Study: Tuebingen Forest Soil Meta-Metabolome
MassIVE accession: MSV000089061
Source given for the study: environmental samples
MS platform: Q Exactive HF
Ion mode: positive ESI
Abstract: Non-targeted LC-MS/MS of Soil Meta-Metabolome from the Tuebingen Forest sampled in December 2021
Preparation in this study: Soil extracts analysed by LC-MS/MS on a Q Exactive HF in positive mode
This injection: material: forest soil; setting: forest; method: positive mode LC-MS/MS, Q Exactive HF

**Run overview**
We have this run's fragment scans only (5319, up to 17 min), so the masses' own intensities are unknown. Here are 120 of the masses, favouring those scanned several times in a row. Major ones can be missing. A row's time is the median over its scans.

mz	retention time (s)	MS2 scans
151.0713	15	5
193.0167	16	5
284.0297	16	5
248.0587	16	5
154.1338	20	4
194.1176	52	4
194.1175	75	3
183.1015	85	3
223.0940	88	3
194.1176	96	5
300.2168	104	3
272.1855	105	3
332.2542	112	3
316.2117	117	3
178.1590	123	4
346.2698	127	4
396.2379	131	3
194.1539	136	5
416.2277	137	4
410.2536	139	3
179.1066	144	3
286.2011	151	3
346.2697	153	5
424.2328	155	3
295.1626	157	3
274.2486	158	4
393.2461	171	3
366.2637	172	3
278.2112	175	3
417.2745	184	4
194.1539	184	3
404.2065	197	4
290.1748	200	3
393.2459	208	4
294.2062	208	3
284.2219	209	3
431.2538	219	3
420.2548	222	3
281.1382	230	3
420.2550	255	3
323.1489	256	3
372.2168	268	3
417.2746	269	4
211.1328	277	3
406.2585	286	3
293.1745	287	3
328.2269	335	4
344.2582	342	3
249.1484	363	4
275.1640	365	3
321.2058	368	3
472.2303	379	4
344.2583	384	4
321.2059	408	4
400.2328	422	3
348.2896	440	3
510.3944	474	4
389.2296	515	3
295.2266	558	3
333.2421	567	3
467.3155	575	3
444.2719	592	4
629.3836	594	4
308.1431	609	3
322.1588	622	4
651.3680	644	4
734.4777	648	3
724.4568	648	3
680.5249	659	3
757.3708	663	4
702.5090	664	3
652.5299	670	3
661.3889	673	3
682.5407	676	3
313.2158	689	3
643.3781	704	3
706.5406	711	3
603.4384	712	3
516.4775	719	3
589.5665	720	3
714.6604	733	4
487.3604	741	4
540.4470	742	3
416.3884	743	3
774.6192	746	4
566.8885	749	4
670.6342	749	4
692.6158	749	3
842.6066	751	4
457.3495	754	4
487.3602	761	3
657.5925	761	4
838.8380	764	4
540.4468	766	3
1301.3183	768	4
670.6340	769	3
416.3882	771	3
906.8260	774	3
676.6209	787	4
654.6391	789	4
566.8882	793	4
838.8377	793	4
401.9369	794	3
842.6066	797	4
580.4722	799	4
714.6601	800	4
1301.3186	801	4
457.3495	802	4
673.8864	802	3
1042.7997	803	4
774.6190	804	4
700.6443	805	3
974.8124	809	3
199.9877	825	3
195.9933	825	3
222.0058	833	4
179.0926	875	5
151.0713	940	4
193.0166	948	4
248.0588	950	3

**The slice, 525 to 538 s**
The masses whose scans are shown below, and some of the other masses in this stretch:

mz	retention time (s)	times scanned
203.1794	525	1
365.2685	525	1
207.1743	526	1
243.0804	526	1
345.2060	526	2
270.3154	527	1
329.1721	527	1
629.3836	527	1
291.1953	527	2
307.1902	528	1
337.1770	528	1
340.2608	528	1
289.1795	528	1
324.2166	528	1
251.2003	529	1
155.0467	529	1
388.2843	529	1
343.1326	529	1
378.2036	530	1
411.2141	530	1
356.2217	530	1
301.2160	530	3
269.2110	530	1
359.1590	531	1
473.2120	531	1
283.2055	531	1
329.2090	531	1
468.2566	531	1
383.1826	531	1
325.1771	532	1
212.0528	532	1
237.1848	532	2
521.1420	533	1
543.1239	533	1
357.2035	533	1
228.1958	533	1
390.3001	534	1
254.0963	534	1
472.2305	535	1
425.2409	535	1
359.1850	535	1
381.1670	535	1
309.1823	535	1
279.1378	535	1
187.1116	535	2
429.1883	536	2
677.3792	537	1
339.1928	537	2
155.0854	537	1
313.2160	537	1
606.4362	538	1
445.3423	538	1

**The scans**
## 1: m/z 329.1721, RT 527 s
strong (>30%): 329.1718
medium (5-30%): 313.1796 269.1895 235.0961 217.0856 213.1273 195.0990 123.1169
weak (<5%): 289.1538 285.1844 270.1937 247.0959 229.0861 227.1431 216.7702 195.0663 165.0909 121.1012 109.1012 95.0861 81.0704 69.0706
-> Tentative composition C18H26NaO4+.
Fragment ions: m/z 69.0706 C5H9+; m/z 81.0704 C6H9+; m/z 95.0861 C7H11+; m/z 109.1012 C8H13+; m/z 165.0909 C10H13O2+; m/z 195.0663 C10H11O4+; m/z 195.0990 C9H16NaO3+; m/z 213.1273 C15H17O+; m/z 217.0856 C13H13O3+; m/z 227.1431 C16H19O+; m/z 235.0961 C13H15O4+ loss of C5H11Na; m/z 329.1718 C18H26NaO4+ (precursor)

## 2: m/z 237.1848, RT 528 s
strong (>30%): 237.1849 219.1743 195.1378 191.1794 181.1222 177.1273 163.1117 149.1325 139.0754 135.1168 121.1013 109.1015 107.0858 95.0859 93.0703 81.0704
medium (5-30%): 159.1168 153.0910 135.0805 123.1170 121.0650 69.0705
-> C15H25O2+; most likely C15H24O2 as [M+H]+. No structure assigned.
Fragment ions: m/z 69.0705 C5H9+; m/z 81.0704 C6H9+; m/z 93.0703 C7H9+; m/z 95.0859 C7H11+; m/z 107.0858 C8H11+; m/z 109.1015 C8H13+; m/z 121.0650 C8H9O+; m/z 135.0805 C9H11O+; m/z 139.0754 C8H11O2+ loss of C7H14; m/z 149.1325 C11H17+ loss of C4H8O2; m/z 153.0910 C9H13O2+ loss of C6H12; m/z 163.1117 C11H15O+ loss of C4H10O; m/z 177.1273 C12H17O+ loss of C3H8O; m/z 181.1222 C11H17O2+ loss of C4H8; m/z 191.1794 C14H23+ loss of CH2O2; m/z 195.1378 C12H19O2+ loss of C3H6; m/z 219.1743 C15H23O+ loss of H2O; m/z 237.1849 C15H25O2+ (precursor)

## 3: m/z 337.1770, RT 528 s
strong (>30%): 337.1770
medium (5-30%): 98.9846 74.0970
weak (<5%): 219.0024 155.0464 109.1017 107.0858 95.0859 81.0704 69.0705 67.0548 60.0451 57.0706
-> The ion is C20H26NaO3+. A better scan would help confirm this.

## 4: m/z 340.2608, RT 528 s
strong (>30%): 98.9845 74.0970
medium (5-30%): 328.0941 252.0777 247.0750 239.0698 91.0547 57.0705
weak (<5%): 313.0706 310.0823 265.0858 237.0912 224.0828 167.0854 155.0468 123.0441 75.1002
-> Low-mass fragments fit 91.0547 C7H7+, 74.0970 C4H12N+. Commonly read as 91.0547 (benzyl or tropylium), though other structures fit.

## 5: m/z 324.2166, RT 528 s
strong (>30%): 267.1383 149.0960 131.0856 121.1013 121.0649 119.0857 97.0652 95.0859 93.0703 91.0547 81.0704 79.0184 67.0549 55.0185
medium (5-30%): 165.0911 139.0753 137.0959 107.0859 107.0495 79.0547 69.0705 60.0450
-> The ion is C18H30NO4+.
Fragment ions: m/z 55.0185 C3H3O+; m/z 67.0549 C5H7+; m/z 69.0705 C5H9+; m/z 79.0184 C5H3O+; m/z 79.0547 C6H7+; m/z 81.0704 C6H9+; m/z 91.0547 C7H7+; m/z 93.0703 C7H9+; m/z 95.0859 C7H11+; m/z 97.0652 C6H9O+; m/z 107.0495 C7H7O+; m/z 107.0859 C8H11+; m/z 119.0857 C9H11+; m/z 121.0649 C8H9O+; m/z 137.0959 C9H13O+; m/z 139.0753 C8H11O2+; m/z 165.0911 C10H13O2+

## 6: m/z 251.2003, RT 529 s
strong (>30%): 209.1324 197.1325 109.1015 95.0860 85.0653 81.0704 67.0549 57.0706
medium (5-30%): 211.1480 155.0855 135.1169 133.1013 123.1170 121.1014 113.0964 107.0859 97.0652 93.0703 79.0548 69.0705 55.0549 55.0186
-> The ion is C16H27O2+. Likely class: Fatty Acyls.
Fragment ions: m/z 55.0186 C3H3O+; m/z 55.0549 C4H7+; m/z 57.0706 C4H9+; m/z 67.0549 C5H7+; m/z 69.0705 C5H9+; m/z 79.0548 C6H7+; m/z 81.0704 C6H9+; m/z 85.0653 C5H9O+; m/z 93.0703 C7H9+; m/z 95.0860 C7H11+; m/z 97.0652 C6H9O+; m/z 107.0859 C8H11+; m/z 109.1015 C8H13+; m/z 113.0964 C7H13O+

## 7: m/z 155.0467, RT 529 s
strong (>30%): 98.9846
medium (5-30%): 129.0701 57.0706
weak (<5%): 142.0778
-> C4H12O4P+; most likely C4H11O4P as [M+H]+. No structure assigned.
Fragment ions: m/z 57.0706 C4H9+ loss of H3PO4; m/z 98.9846 H4O4P+ loss of C4H8

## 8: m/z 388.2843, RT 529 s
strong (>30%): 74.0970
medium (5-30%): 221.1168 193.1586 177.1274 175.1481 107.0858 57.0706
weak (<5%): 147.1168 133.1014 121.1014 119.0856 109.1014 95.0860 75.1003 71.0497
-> The ion is C24H38NO3+.
Fragment ions: m/z 57.0706 C4H9+; m/z 74.0970 C4H12N+; m/z 107.0858 C8H11+; m/z 175.1481 C13H19+; m/z 177.1274 C12H17O+; m/z 193.1586 C13H21O+; m/z 221.1168 C13H17O3+

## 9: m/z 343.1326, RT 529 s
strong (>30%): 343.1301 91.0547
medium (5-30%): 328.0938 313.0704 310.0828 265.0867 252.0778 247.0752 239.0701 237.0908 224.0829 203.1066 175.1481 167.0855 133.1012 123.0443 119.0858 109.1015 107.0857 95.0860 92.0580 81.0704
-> Mass differences fit C6H6 to 265.0867. Tentative formulas, best first: C23H19O3+, score 0.87. Under C23H19O3+: fragments: 265.0867 C17H13O3+, 247.0752 C17H11O2+, 239.0701 C15H11O3+, 237.0908 C16H13O2+, 167.0855 C13H11+, 123.0443 C7H7O2+, 119.0858 C9H11+, 107.0857 C8H11+, 95.0860 C7H11+, 91.0547 C7H7+, 81.0704 C6H9+.

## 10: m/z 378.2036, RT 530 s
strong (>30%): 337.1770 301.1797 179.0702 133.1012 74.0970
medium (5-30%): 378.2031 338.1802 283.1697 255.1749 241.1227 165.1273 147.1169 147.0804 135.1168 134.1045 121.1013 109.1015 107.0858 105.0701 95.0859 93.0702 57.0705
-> Tentative composition C22H29NNaO3+. Another ion of the same compound would help confirm this.
Fragment ions: m/z 57.0705 C4H9+; m/z 74.0970 C4H12N+; m/z 93.0702 C7H9+; m/z 95.0859 C7H11+; m/z 105.0701 C8H9+; m/z 107.0858 C8H11+; m/z 109.1015 C8H13+; m/z 147.0804 C10H11O+; m/z 165.1273 C11H17O+; m/z 179.0702 C10H11O3+; m/z 241.1227 C16H17O2+; m/z 255.1749 C18H23O+; m/z 283.1697 C19H23O2+ loss of C3H6NNaO; m/z 301.1797 C19H25O3+ loss of C3H4NNa; m/z 337.1770 C20H26NaO3+ loss of C2H3N; m/z 378.2031 C22H29NNaO3+ (precursor)

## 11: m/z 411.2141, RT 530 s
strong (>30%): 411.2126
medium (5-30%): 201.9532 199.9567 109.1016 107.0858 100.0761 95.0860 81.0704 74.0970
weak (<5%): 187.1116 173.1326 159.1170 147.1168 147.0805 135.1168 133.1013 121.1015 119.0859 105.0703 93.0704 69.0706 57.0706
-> Tentative composition C23H32NaO5+. The call may need more than this one scan.
Fragment ions: m/z 57.0706 C4H9+; m/z 69.0706 C5H9+; m/z 81.0704 C6H9+; m/z 93.0704 C7H9+; m/z 95.0860 C7H11+; m/z 105.0703 C8H9+; m/z 107.0858 C8H11+; m/z 109.1016 C8H13+; m/z 119.0859 C9H11+; m/z 147.0805 C10H11O+; m/z 187.1116 C13H15O+; m/z 411.2126 C23H32NaO5+ (precursor)

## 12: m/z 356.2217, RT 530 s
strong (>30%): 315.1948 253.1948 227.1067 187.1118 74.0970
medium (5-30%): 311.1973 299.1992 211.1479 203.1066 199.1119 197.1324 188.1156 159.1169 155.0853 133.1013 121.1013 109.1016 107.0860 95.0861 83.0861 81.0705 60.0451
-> Tentative composition C22H30NO3+.
Fragment ions: m/z 60.0451 C2H6NO+; m/z 74.0970 C4H12N+; m/z 81.0705 C6H9+; m/z 83.0861 C6H11+; m/z 95.0861 C7H11+; m/z 107.0860 C8H11+; m/z 109.1016 C8H13+; m/z 155.0853 C12H11+; m/z 187.1118 C13H15O+; m/z 197.1324 C15H17+; m/z 199.1119 C14H15O+; m/z 203.1066 C13H15O2+; m/z 211.1479 C16H19+; m/z 227.1067 C15H15O2+; m/z 253.1948 C19H25+

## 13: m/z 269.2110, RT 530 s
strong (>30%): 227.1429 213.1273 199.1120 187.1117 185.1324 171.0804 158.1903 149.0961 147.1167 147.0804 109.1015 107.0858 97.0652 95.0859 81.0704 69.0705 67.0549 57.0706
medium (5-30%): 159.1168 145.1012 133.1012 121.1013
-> Tentative composition C16H29O3+.
Fragment ions: m/z 57.0706 C4H9+; m/z 67.0549 C5H7+; m/z 69.0705 C5H9+; m/z 81.0704 C6H9+; m/z 95.0859 C7H11+; m/z 97.0652 C6H9O+; m/z 107.0858 C8H11+; m/z 109.1015 C8H13+; m/z 147.0804 C10H11O+; m/z 185.1324 C14H17+
Possible structures for C16H28O3 [M+H]+ (probability): CC12CC(O)C3C(C)(C)C(O)CCC3(C)C1CCO2: 0.20; 1alpha,6beta-dihydroxyambrox, CC1(C)CCC(O)C2(C)C1C(O)CC1(C)OCCC12: 0.17; 1alpha,3beta-dihydroxyambrox, CC12CCC3C(C)(C)C(O)CC(O)C3(C)C1CCO2: 0.04; not listed: 0.59

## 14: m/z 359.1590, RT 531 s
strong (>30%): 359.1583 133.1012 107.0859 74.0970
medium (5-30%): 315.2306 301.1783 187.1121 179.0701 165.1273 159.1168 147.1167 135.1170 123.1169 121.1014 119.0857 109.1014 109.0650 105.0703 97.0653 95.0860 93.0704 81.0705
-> Low-mass fragments fit 165.1273 C11H17O+, 119.0857 C9H11+, 109.1014 C8H13+, 109.0650 C7H9O+, 107.0859 C8H11+, 105.0703 C8H9+, 97.0653 C6H9O+, 95.0860 C7H11+, 93.0704 C7H9+, 81.0705 C6H9+. Tentative formulas, best first: C19H23N2O5+, score 0.12.

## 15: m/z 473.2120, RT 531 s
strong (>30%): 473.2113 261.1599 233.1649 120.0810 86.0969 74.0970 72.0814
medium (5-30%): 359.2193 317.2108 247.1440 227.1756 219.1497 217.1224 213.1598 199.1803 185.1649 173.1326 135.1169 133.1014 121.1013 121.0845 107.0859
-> Low-mass fragments fit 120.0810 C8H10N+, 107.0859 C8H11+, 86.0969 C5H12N+. Commonly read as 120.0810 (phenylalanine immonium), 86.0969 (leucine or isoleucine immonium), though other structures fit.

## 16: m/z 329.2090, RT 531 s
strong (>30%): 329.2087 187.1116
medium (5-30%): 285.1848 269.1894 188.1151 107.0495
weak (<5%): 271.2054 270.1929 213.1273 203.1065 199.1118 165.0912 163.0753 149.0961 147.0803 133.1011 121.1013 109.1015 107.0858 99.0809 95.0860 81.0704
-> Mass differences fit C2H4O2 to 269.1894. Low-mass fragments fit 165.0912 C10H13O2+, 147.0803 C10H11O+, 109.1015 C8H13+, 107.0858 C8H11+, 107.0495 C7H7O+, 95.0860 C7H11+, 81.0704 C6H9+.

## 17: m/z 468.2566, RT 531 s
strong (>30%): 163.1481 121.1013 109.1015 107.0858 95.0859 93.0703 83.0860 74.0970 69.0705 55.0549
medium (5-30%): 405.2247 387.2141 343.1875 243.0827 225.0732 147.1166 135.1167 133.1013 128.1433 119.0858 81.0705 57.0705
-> Tentative composition C22H39NNaO8+. Another ion of the same compound would help confirm this.
Fragment ions: m/z 55.0549 C4H7+; m/z 57.0705 C4H9+; m/z 69.0705 C5H9+; m/z 74.0970 C4H12N+; m/z 81.0705 C6H9+; m/z 83.0860 C6H11+; m/z 93.0703 C7H9+; m/z 95.0859 C7H11+; m/z 107.0858 C8H11+; m/z 109.1015 C8H13+; m/z 119.0858 C9H11+; m/z 128.1433 C8H18N+; m/z 163.1481 C12H19+; m/z 225.0732 C9H14NaO5+; m/z 405.2247 C21H34NaO6+ loss of CH5NO2

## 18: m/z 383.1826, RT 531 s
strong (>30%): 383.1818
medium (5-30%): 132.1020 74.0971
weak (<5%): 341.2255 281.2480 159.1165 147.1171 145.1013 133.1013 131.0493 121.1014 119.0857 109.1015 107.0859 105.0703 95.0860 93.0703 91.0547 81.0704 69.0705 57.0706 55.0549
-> Tentative composition C21H28NaO5+.
Fragment ions: m/z 55.0549 C4H7+; m/z 57.0706 C4H9+; m/z 69.0705 C5H9+; m/z 81.0704 C6H9+; m/z 91.0547 C7H7+; m/z 93.0703 C7H9+; m/z 95.0860 C7H11+; m/z 105.0703 C8H9+; m/z 107.0859 C8H11+; m/z 109.1015 C8H13+; m/z 119.0857 C9H11+; m/z 131.0493 C9H7O+; m/z 383.1818 C21H28NaO5+ (precursor)

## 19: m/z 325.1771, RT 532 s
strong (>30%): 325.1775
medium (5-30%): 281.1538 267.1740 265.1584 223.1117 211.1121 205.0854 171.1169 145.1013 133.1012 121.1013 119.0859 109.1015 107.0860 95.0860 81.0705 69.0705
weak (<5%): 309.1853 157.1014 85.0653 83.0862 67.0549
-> Tentative composition C19H26NaO3+. Another ion of the same compound would help confirm this.
Fragment ions: m/z 67.0549 C5H7+; m/z 69.0705 C5H9+; m/z 81.0705 C6H9+; m/z 83.0862 C6H11+; m/z 85.0653 C5H9O+; m/z 95.0860 C7H11+; m/z 107.0860 C8H11+; m/z 109.1015 C8H13+; m/z 119.0859 C9H11+; m/z 157.1014 C12H13+; m/z 171.1169 C13H15+; m/z 205.0854 C12H13O3+; m/z 211.1121 C15H15O+; m/z 223.1117 C16H15O+; m/z 265.1584 C19H21O+; m/z 267.1740 C19H23O+; m/z 325.1775 C19H26NaO3+ (precursor)

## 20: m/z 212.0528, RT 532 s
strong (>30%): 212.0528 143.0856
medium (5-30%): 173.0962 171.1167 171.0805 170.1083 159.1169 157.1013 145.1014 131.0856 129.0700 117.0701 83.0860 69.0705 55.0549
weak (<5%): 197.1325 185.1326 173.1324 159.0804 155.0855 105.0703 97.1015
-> No confident match or formula.

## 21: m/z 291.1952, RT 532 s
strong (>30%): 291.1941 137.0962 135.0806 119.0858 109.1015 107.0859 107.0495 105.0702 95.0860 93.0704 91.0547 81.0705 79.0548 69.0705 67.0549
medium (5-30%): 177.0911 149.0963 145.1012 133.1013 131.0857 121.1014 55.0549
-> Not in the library, but it fragments like FA 18:4;O offset by -2.0157 = -H2. Formula C18H26O3, [M+H]+. Most simply two fewer hydrogens (one more ring or double bond), position undetermined. The link is tentative.
Fragment ions: m/z 55.0549 C4H7+; m/z 67.0549 C5H7+; m/z 69.0705 C5H9+; m/z 79.0548 C6H7+; m/z 81.0705 C6H9+; m/z 91.0547 C7H7+; m/z 93.0704 C7H9+; m/z 95.0860 C7H11+; m/z 105.0702 C8H9+; m/z 107.0495 C7H7O+; m/z 107.0859 C8H11+; m/z 109.1015 C8H13+; m/z 119.0858 C9H11+; m/z 135.0806 C9H11O+; m/z 137.0962 C9H13O+; m/z 291.1941 C18H27O3+ (precursor)

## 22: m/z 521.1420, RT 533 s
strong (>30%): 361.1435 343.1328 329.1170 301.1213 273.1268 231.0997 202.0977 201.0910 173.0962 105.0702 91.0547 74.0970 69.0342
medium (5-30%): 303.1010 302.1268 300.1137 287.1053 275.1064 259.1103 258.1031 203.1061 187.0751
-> Low-mass fragments fit 105.0702 C8H9+, 91.0547 C7H7+. Commonly read as 91.0547 (benzyl or tropylium), though other structures fit.

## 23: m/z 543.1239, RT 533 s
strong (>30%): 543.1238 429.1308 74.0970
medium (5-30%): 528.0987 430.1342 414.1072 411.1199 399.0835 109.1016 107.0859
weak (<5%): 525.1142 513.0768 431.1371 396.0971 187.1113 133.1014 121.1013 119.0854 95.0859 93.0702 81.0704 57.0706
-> Low-mass fragments fit 109.1016 C8H13+, 107.0859 C8H11+, 95.0859 C7H11+, 81.0704 C6H9+.

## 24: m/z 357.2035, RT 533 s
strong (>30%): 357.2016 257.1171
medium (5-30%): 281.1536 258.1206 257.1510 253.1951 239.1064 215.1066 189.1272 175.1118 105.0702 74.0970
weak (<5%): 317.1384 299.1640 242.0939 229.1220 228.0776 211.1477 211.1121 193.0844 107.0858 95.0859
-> The ion is C20H30NaO4+. Another ion of the same compound would help confirm this.

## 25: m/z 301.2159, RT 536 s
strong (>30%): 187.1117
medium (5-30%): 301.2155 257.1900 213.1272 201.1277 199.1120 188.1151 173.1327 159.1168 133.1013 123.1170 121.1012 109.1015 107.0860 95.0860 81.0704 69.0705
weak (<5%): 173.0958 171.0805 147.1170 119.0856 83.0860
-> The ion is C20H29O2+. Likely class: Prenol lipids.
Fragment ions: m/z 69.0705 C5H9+; m/z 81.0704 C6H9+; m/z 83.0860 C6H11+; m/z 95.0860 C7H11+; m/z 107.0860 C8H11+; m/z 109.1015 C8H13+; m/z 119.0856 C9H11+; m/z 171.0805 C12H11O+; m/z 173.0958 C12H13O+; m/z 187.1117 C13H15O+; m/z 199.1120 C14H15O+; m/z 201.1277 C14H17O+; m/z 213.1272 C15H17O+ loss of C5H12O; m/z 257.1900 C18H25O+ loss of C2H4O; m/z 301.2155 C20H29O2+ (precursor)

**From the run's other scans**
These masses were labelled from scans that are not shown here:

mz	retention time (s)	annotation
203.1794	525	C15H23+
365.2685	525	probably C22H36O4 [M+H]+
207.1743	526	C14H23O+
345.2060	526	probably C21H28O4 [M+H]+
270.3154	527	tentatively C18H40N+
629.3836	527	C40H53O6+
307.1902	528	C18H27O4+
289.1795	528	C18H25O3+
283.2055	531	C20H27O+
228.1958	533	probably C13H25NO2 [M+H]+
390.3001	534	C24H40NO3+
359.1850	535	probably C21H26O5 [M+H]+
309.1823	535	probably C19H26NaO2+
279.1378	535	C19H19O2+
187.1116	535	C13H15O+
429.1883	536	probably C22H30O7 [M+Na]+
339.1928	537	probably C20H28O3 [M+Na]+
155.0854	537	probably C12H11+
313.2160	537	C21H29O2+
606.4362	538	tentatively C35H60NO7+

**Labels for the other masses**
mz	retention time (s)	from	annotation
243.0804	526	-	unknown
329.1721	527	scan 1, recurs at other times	tentatively C18H26NaO4+ (perhaps background, or a peak's tail)
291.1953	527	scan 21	probably C18H26O3 [M+H]+
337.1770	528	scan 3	probably C20H26NaO3+
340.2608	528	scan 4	unknown
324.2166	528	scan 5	C18H30NO4+
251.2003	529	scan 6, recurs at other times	C16H27O2+ (perhaps background, or a peak's tail)
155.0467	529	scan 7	probably C4H11O4P [M+H]+
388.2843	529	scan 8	C24H38NO3+
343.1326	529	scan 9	unknown
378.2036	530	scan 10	tentatively C22H29NNaO3+
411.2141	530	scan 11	tentatively C23H32NaO5+
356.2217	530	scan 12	tentatively C22H30NO3+
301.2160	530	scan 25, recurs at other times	C20H29O2+ (perhaps background, or a peak's tail)
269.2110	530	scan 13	tentatively C16H29O3+
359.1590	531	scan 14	unknown
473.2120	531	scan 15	unknown
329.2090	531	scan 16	unknown
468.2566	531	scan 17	tentatively C22H39NNaO8+
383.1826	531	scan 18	tentatively C21H28NaO5+
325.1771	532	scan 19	tentatively C19H26NaO3+
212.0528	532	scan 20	unknown
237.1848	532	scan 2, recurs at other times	probably C15H24O2 [M+H]+ (perhaps background, or a peak's tail)
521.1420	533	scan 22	unknown
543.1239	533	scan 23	unknown
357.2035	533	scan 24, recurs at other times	probably C20H30NaO4+ (perhaps background, or a peak's tail)
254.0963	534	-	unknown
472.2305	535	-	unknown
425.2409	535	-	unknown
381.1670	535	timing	probably [M+Na]+ of the molecule that gives 359.1850 (C21H26O5)
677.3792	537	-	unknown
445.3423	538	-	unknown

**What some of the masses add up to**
- At 535 s, 2 masses probably come from one molecule, C21H26O5: 359.1850 [M+H]+ and 381.1670 [M+Na]+.